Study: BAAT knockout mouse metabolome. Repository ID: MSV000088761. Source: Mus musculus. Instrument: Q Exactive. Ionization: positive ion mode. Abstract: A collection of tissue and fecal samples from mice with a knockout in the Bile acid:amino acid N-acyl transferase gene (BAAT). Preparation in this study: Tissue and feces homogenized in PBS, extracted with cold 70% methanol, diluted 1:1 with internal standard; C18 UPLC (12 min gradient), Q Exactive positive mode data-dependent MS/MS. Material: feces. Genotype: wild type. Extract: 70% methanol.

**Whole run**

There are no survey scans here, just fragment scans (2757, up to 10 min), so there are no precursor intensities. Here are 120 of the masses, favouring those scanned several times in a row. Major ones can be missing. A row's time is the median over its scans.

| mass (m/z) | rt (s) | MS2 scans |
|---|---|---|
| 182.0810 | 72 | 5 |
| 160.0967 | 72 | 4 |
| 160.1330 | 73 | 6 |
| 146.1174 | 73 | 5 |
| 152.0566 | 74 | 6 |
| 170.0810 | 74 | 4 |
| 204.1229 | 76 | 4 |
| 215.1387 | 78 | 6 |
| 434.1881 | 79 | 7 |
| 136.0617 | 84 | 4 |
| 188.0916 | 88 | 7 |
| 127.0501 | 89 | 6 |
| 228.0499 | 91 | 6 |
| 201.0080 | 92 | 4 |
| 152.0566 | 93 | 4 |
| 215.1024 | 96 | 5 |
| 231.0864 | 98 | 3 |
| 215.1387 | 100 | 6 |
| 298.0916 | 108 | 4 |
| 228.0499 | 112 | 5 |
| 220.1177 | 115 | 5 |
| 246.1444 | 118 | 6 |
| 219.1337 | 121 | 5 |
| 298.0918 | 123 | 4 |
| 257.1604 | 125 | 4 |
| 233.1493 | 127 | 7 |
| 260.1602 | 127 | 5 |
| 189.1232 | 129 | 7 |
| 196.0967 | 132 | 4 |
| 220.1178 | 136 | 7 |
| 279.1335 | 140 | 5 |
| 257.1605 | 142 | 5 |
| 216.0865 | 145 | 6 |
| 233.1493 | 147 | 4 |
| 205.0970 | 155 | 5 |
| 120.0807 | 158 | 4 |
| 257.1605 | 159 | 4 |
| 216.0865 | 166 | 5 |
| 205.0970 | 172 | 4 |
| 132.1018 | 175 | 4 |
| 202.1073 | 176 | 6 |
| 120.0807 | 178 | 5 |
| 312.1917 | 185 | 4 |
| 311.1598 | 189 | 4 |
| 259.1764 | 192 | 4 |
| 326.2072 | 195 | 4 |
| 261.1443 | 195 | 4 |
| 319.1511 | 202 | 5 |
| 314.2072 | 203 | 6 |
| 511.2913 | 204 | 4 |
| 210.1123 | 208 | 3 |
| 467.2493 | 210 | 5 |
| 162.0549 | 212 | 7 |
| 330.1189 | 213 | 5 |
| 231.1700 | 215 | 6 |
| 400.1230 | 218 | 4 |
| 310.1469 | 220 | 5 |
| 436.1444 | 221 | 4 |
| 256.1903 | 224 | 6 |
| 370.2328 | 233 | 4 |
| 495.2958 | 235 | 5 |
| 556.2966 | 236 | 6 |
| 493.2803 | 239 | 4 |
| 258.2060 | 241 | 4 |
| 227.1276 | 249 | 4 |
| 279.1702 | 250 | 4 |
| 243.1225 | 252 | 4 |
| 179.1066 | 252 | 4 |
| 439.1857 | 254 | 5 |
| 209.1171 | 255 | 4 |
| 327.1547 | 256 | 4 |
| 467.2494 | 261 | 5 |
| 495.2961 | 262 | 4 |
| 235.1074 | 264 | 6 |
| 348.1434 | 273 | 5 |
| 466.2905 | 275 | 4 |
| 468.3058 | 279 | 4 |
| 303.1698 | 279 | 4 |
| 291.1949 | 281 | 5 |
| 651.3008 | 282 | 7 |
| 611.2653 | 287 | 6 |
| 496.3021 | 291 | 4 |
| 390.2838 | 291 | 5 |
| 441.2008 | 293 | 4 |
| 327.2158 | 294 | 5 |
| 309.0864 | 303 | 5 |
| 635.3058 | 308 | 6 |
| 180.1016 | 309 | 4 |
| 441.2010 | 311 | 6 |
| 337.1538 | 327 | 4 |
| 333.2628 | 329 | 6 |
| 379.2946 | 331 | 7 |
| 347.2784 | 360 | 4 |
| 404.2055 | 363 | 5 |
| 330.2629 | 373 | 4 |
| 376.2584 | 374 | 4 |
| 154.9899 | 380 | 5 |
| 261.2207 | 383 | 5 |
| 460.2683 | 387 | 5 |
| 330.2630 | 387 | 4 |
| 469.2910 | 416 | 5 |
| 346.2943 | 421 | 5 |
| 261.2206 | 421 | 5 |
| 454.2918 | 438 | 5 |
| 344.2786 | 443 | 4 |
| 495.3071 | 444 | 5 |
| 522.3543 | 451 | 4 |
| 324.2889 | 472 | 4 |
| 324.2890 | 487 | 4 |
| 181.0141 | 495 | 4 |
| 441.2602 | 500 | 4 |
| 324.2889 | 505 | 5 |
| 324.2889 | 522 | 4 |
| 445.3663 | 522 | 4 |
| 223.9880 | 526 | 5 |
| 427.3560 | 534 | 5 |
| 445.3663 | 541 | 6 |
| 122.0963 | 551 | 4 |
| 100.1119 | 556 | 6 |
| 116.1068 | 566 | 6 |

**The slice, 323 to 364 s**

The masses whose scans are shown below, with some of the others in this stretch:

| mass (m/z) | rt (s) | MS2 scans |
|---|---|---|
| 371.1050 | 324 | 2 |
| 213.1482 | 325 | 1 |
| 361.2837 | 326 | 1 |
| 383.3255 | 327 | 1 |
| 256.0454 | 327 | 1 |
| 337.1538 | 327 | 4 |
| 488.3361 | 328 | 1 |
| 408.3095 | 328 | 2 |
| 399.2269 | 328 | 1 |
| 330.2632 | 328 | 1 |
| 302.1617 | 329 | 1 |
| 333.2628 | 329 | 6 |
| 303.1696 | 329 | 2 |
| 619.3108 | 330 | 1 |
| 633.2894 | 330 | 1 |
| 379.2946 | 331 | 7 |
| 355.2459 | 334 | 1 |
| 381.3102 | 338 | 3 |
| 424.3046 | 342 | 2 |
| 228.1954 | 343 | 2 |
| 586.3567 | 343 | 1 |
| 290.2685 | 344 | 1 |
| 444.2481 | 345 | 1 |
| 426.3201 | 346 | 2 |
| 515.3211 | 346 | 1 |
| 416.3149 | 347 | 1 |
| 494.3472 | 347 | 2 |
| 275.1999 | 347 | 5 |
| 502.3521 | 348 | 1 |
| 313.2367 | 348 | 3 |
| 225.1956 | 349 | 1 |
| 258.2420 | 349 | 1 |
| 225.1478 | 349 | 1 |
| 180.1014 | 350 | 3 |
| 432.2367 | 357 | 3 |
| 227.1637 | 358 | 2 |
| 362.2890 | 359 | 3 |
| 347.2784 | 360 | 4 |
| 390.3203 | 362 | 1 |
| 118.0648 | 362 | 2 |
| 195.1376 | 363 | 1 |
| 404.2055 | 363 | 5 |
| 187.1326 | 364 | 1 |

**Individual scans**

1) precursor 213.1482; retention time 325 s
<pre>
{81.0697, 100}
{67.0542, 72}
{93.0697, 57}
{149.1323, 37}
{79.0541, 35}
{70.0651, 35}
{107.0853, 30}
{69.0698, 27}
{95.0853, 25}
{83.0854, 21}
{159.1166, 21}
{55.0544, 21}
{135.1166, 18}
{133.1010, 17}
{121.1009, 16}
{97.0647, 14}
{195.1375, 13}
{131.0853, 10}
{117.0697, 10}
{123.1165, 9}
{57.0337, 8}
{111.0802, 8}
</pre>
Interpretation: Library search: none. Formula: undetermined. Losses from the precursor: H2O to 195.1375, 3 H2O to 159.1166, CH2O2 + H2O to 149.1323. Low-mass fragments fit 149.1323 C11H17+, 135.1166 C10H15+, 123.1165 C9H15+, 121.1009 C9H13+, 111.0802 C7H11O+, 107.0853 C8H11+, 97.0647 C6H9O+, 95.0853 C7H11+, 93.0697 C7H9+, 83.0854 C6H11+, 81.0697 C6H9+, 79.0541 C6H7+, 69.0698 C5H9+, 67.0542 C5H7+, 57.0337 C3H5O+, 55.0544 C4H7+.

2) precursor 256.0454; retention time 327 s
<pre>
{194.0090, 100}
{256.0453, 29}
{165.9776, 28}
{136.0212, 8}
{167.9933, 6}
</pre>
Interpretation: [M+H]+ of C11H13NO2S2, probably 2-[2-(1,3-benzothiazol-2-ylsulfanyl)ethoxy]ethanol, OCCOCCSc1nc2ccccc2s1. Estimated probability 0.79. Likely class: Benzothiazoles.
Candidates for C11H13NO2S2 [M+H]+, with the chance of each:
2-[2-(1,3-benzothiazol-2-ylsulfanyl)ethoxy]ethanol, OCCOCCSc1nc2ccccc2s1 0.79
not listed 0.21
Assigned peaks:
136.0212 C7H6NS+ from *c1nc2ccccc2s1
165.9776 C7H4NS2+ from *Sc1nc2ccccc2s1
167.9933 C7H6NS2+ from *Sc1nc2ccccc2s1
194.0090 C9H8NS2+ from *CCSc1nc2ccccc2s1
256.0453 precursor

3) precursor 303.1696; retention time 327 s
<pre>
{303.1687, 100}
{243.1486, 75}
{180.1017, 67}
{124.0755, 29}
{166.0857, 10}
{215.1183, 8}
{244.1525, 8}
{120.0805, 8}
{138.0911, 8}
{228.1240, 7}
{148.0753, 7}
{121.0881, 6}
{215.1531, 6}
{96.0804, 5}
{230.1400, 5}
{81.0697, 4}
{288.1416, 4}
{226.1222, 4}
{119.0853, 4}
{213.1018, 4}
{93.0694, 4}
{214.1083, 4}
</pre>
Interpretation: Tentatively CCC1=C(C)C(=O)NC1=Cc1[nH]c(C)c(CCC(=O)O)c1C or a related isomer (C17H22N2O3, [M+H]+). Estimated probability 0.51.
Candidates for C17H22N2O3 [M+H]+, with the chance of each:
CCC1=C(C)C(=O)NC1=Cc1[nH]c(C)c(CCC(=O)O)c1C 0.36
CCC1=C(CC)C(=Cc2[nH]cc(CCC(=O)O)c2C)NC1=O 0.03
not listed 0.61
Assigned peaks:
81.0697 C6H9+
93.0694 C7H9+
96.0804 C6H10N+
119.0853 C9H11+ (loss of C8H12N2O3)
120.0805 C8H10N+ (loss of C9H13NO3)
124.0755 C7H10NO+ (loss of C10H13NO2)
138.0911 C8H12NO+ (loss of C9H11NO2)
148.0753 C9H10NO+ (loss of C8H13NO2)
166.0857 C9H12NO2+ (loss of C8H11NO)
180.1017 C10H14NO2+ (loss of C7H9NO)
213.1018 C13H13N2O+ (loss of C4H10O2)
215.1183 C13H15N2O+ (loss of C4H8O2)
215.1531 C14H19N2+ (loss of C3H4O3)
226.1222 C15H16NO+ (loss of C2H7NO2)
243.1486 C15H19N2O+ (loss of C2H4O2)
303.1687 precursor

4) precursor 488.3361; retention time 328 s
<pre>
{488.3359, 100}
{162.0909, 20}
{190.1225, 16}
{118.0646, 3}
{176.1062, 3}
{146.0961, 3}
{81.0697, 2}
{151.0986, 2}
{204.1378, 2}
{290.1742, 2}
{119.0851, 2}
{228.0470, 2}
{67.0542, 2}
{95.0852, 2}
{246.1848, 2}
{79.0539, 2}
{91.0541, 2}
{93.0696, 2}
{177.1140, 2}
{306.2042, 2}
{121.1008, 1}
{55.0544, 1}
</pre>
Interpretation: Tentative composition C29H46NO5+. This spectrum alone may not be enough to confirm it. Estimated probability 0.60.
Assigned peaks:
55.0544 C4H7+
67.0542 C5H7+
79.0539 C6H7+
81.0697 C6H9+
91.0541 C7H7+
93.0696 C7H9+
95.0852 C7H11+
119.0851 C9H11+
121.1008 C9H13+
151.0986 C9H13NO+•
162.0909 C10H12NO+
176.1062 C11H14NO+
190.1225 C12H16NO+
204.1378 C13H18NO+
246.1848 C16H24NO+
290.1742 C17H24NO3+ (loss of C12H22O2)
488.3359 precursor

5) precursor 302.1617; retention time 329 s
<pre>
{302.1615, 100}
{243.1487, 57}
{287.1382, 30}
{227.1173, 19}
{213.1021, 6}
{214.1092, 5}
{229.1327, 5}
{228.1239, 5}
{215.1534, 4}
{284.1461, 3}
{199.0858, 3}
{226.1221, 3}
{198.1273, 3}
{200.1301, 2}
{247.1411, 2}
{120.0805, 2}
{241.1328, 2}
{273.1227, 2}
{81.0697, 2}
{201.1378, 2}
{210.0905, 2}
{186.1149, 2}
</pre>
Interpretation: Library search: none. Formula: undetermined.

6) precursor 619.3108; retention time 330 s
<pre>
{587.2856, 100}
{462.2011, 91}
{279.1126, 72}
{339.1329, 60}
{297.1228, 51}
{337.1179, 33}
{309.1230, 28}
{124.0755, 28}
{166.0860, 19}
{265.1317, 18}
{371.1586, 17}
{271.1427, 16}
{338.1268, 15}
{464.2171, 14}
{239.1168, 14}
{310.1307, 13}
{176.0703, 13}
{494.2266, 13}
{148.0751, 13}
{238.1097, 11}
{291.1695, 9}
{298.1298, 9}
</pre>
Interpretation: Likely formula C34H42N4O7 ([M+H]+, ion C34H43N4O7+). Estimated probability 0.90. Likely class: Tetrapyrroles and derivatives.
Candidates for C34H42N4O7 [M+H]+, with the chance of each:
CCC1=C(C)C(Cc2[nH]c(C3c4[nH]c(CC5NC(=O)C(C)=C5CC)c(C)c4C(=O)C3C(=O)OC)c(CCC(=O)O)c2C)NC1=O (in silico) 0.13
not listed 0.87
Assigned peaks:
124.0755 C7H10NO+
148.0751 C9H10NO+
166.0860 C9H12NO2+
176.0703 C10H10NO2+
238.1097 C15H14N2O+•
239.1168 C15H15N2O+
271.1427 C16H19N2O2+
279.1126 C17H15N2O2+
291.1695 C16H23N2O3+
297.1228 C17H17N2O3+
309.1230 C18H17N2O3+
310.1307 C18H18N2O3+•
337.1179 C19H17N2O4+
338.1268 C19H18N2O4+•
339.1329 C19H19N2O4+
371.1586 C20H23N2O5+
462.2011 C26H28N3O5+ (loss of C8H15NO2)
464.2171 C26H30N3O5+ (loss of C8H13NO2)
494.2266 C27H32N3O6+ (loss of C7H11NO)
587.2856 C33H39N4O6+ (loss of CH4O)

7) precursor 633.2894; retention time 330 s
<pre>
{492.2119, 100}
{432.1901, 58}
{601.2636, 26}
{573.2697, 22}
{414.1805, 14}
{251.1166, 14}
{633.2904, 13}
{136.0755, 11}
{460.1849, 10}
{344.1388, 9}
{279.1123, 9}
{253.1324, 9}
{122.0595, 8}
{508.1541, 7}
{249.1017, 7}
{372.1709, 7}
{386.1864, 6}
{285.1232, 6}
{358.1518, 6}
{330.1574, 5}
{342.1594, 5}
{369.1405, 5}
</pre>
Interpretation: Likely formula C34H40N4O8 ([M+H]+, ion C34H41N4O8+). Estimated probability 0.77. Likely class: Tetrapyrroles and derivatives.
Candidates for C34H40N4O8 [M+H]+, with the chance of each:
C=CC1=C(C)C(CC2=NC(=C3c4[nH]c(CC5NC(=O)C(C)=C5CCO)c(C)c4C(=O)C3C(=O)OC)C(CCC(=O)O)C2C)NC1=O (in silico) 0.15
COC(=O)C1C(=O)c2c([nH]c(Cc3[nH]c(C=O)c(C)c3CCO)c2C)C1=C1N=C(CC2NC(=O)C(C)=C2C)C(C)C1CCC(=O)O (in silico) 0.03
not listed 0.82
Assigned peaks:
122.0595 C7H8NO+
136.0755 C8H10NO+
249.1017 C16H13N2O+
251.1166 C16H15N2O+
253.1324 C16H17N2O+
279.1123 C17H15N2O2+
285.1232 C16H17N2O3+
342.1594 C22H20N3O+
344.1388 C21H18N3O2+
369.1405 C15H21N4O7+
372.1709 C23H22N3O2+
386.1864 C24H24N3O2+
414.1805 C25H24N3O3+
432.1901 C25H26N3O4+
460.1849 C26H26N3O5+ (loss of C8H15NO3)
492.2119 C27H30N3O6+ (loss of C7H11NO2)
573.2697 C32H37N4O6+ (loss of C2H4O2)
601.2636 C33H37N4O7+ (loss of CH4O)
633.2904 precursor

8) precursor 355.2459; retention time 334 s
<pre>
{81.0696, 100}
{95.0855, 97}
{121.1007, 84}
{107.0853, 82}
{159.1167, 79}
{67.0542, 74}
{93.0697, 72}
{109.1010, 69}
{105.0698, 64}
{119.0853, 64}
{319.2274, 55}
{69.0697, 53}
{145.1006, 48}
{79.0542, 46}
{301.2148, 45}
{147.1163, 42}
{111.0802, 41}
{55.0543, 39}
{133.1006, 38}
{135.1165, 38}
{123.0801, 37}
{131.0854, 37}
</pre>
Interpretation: Likely formula C18H36O5 ([M+Na]+, ion C18H36NaO5+). This ion alone may not settle the call. Estimated probability 0.79.
Assigned peaks:
55.0543 C4H7+
67.0542 C5H7+
69.0697 C5H9+
79.0542 C6H7+
81.0696 C6H9+
93.0697 C7H9+
95.0855 C7H11+
105.0698 C8H9+
107.0853 C8H11+
109.1010 C8H13+
111.0802 C7H11O+
119.0853 C9H11+
121.1007 C9H13+
123.0801 C8H11O+
131.0854 C10H11+
133.1006 C10H13+
135.1165 C10H15+
145.1006 C11H13+
147.1163 C11H15+
159.1167 C12H15+

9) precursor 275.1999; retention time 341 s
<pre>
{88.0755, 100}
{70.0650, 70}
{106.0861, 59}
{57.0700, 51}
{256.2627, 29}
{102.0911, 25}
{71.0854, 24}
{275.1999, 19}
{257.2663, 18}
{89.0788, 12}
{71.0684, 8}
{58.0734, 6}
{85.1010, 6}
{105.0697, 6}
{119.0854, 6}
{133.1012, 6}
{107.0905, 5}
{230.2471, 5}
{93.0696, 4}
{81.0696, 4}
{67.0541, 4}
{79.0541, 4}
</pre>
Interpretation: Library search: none. Formula: undetermined. Low-mass fragments fit 133.1012 C10H13+, 119.0854 C9H11+, 105.0697 C8H9+, 85.1010 C6H13+, 71.0854 C5H11+, 70.0650 C4H8N+, 57.0700 C4H9+.

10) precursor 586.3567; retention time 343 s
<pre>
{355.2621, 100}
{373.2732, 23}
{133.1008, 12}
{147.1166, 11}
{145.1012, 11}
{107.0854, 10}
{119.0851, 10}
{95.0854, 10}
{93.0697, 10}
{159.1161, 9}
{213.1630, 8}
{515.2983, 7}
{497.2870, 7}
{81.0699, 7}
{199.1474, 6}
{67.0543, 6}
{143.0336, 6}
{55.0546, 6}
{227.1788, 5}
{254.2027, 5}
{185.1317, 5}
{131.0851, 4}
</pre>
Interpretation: The ion is C30H52NO10+. Much of the strong signal is not assigned to this ion.

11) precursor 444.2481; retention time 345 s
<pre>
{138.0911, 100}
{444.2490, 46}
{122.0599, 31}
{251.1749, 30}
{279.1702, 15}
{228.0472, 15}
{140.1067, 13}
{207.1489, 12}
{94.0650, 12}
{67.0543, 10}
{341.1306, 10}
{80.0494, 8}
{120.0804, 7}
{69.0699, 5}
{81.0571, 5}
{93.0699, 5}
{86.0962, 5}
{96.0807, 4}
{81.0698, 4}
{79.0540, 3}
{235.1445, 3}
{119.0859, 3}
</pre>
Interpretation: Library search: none. Formula candidates: C24H34N3O5+ 0.65. If right, neutral C24H33N3O5, [M+H]+. Under C24H34N3O5+: peaks explained: 279.1702 C15H23N2O3+, 251.1749 C14H23N2O2+, 207.1489 C12H19N2O+, 140.1067 C8H14NO+, 138.0911 C8H12NO+, 122.0599 C7H8NO+, 120.0804 C8H10N+, 96.0807 C6H10N+, 94.0650 C6H8N+, 93.0699 C7H9+, 86.0962 C5H12N+, 81.0698 C6H9+, 80.0494 C5H6N+, 69.0699 C5H9+, 67.0543 C5H7+.

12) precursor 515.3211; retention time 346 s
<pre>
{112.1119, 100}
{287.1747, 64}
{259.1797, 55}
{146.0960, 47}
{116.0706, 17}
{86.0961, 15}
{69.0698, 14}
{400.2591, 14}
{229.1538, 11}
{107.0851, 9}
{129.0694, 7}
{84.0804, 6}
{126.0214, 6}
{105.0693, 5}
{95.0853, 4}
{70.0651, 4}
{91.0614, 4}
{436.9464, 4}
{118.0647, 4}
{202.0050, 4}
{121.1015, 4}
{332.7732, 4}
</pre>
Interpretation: Likely formula C28H42N4O5 ([M+H]+, ion C28H43N4O5+). Estimated probability 0.85.
Assigned peaks:
69.0698 C5H9+
70.0651 C4H8N+
84.0804 C5H10N+
86.0961 C5H12N+
95.0853 C7H11+
105.0693 C8H9+
107.0851 C8H11+
112.1119 C7H14N+
116.0706 C5H10NO2+
129.0694 C10H9+
146.0960 C10H12N+
229.1538 C11H21N2O3+
259.1797 C16H23N2O+
287.1747 C17H23N2O2+
400.2591 C23H34N3O3+ (loss of C5H9NO2)

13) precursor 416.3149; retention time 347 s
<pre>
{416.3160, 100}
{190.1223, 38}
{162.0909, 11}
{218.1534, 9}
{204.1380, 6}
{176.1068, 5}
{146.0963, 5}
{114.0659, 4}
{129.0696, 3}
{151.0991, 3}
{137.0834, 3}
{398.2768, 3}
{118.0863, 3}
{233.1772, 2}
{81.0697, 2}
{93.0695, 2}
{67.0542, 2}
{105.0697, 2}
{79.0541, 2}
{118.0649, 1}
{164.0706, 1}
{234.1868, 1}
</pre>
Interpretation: Tentative composition C26H42NO3+. A better scan would help confirm this. Estimated probability 0.81.
Assigned peaks:
67.0542 C5H7+
81.0697 C6H9+
93.0695 C7H9+
105.0697 C8H9+
118.0863 C5H12NO2+
129.0696 C10H9+
146.0963 C10H12N+
162.0909 C10H12NO+
176.1068 C11H14NO+
190.1223 C12H16NO+
204.1380 C13H18NO+
218.1534 C14H20NO+ (loss of C12H22O2)
416.3160 precursor

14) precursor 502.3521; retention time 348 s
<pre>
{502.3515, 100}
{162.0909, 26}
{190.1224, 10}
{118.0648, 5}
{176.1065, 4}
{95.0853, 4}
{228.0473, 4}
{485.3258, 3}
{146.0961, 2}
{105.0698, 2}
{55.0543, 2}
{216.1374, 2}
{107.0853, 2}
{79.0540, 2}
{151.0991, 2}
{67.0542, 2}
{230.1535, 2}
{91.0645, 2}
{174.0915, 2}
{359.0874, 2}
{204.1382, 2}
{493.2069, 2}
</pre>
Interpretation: The ion is C30H48NO5+. Estimated probability 0.92. Likely class: Steroids and steroid derivatives. A better scan would help confirm this.
Assigned peaks:
55.0543 C4H7+
67.0542 C5H7+
79.0540 C6H7+
95.0853 C7H11+
105.0698 C8H9+
107.0853 C8H11+
118.0648 C8H8N+
146.0961 C10H12N+
162.0909 C10H12NO+
174.0915 C11H12NO+
176.1065 C11H14NO+
190.1224 C12H16NO+
204.1382 C13H18NO+
216.1374 C14H18NO+
230.1535 C15H20NO+
485.3258 C30H45O5+ (loss of NH3)
502.3515 precursor

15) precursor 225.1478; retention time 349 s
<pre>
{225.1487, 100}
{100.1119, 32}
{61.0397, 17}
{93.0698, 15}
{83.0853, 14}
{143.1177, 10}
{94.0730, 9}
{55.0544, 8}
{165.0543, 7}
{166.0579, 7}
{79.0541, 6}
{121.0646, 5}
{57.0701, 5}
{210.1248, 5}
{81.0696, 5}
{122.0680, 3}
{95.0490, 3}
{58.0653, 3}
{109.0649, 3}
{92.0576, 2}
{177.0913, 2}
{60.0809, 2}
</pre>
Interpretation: Tentative composition C13H21O3+. A better scan would help confirm this.

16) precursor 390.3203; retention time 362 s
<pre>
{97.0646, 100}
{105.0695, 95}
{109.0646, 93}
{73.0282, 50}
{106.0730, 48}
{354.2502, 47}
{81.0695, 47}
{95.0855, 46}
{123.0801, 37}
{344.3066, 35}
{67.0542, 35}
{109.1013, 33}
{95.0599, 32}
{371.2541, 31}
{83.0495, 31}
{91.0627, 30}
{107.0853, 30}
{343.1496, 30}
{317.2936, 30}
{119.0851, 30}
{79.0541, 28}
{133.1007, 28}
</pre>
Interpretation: Tentative composition C21H44NO5+. A better scan would help confirm this. Estimated probability 0.67.
Assigned peaks:
67.0542 C5H7+
73.0282 C3H5O2+
79.0541 C6H7+
81.0695 C6H9+
83.0495 C5H7O+
95.0855 C7H11+
97.0646 C6H9O+
105.0695 C8H9+
107.0853 C8H11+
109.0646 C7H9O+
109.1013 C8H13+
119.0851 C9H11+
123.0801 C8H11O+
133.1007 C10H13+

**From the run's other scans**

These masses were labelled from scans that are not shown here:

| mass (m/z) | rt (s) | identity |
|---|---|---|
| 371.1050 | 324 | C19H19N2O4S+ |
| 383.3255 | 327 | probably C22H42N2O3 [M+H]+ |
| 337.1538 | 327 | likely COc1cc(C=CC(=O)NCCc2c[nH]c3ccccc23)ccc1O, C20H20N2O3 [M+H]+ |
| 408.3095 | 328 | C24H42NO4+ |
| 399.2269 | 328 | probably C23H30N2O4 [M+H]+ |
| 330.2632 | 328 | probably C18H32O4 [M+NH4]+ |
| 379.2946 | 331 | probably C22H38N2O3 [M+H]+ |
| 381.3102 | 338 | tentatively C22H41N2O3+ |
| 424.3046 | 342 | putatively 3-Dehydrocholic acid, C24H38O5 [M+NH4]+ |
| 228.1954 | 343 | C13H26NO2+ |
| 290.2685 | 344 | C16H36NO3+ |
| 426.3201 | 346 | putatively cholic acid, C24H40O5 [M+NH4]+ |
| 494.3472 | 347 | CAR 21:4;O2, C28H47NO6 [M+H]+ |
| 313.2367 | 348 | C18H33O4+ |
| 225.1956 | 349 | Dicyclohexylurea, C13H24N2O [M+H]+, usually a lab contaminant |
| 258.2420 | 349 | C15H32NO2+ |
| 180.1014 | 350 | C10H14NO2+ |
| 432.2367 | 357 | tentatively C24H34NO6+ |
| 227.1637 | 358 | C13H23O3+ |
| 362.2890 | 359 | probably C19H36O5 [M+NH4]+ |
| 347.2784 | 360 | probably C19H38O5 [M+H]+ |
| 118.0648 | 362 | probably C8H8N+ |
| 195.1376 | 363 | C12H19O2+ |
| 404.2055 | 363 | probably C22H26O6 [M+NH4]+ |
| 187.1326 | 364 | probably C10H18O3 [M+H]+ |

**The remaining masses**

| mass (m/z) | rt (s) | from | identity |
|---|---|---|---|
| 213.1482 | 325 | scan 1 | not assigned |
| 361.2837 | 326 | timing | probably [M+H-H2O]+ of the molecule that gives 379.2946 (C22H38N2O3) |
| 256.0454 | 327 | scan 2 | likely 2-[2-(1,3-benzothiazol-2-ylsulfanyl)ethoxy]ethanol, C11H13NO2S2 [M+H]+, usually a lab contaminant |
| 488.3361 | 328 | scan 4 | tentatively C29H46NO5+ |
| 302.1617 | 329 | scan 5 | not assigned |
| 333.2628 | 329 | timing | probably [M+H]+ of the molecule that gives 355.2459 (C18H36O5) |
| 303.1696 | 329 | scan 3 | tentatively CCC1=C(C)C(=O)NC1=Cc1[nH]c(C)c(CCC(=O)O)c1C or an isomer, C17H22N2O3 [M+H]+ |
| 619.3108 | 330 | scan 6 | probably C34H42N4O7 [M+H]+ |
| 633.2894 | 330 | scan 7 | probably C34H40N4O8 [M+H]+ |
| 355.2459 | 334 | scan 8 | probably C18H36O5 [M+Na]+ |
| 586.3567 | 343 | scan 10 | probably C30H52NO10+ (the spectrum may be mixed) |
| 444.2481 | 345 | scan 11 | not assigned |
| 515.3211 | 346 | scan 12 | probably C28H42N4O5 [M+H]+ |
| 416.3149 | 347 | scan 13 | tentatively C26H42NO3+ |
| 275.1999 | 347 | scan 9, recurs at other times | not assigned (perhaps background, or a peak's tail) |
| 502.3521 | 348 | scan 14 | probably C30H48NO5+ |
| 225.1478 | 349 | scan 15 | tentatively C13H21O3+ |
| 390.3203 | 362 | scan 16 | tentatively C21H44NO5+ |

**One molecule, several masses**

- At 331 s, 2 masses probably come from one molecule, C22H38N2O3: 379.2946 [M+H]+ and 361.2837 [M+H-H2O]+.
- At 334 s, 2 masses probably come from one molecule, C18H36O5: 355.2459 [M+Na]+ and 333.2628 [M+H]+.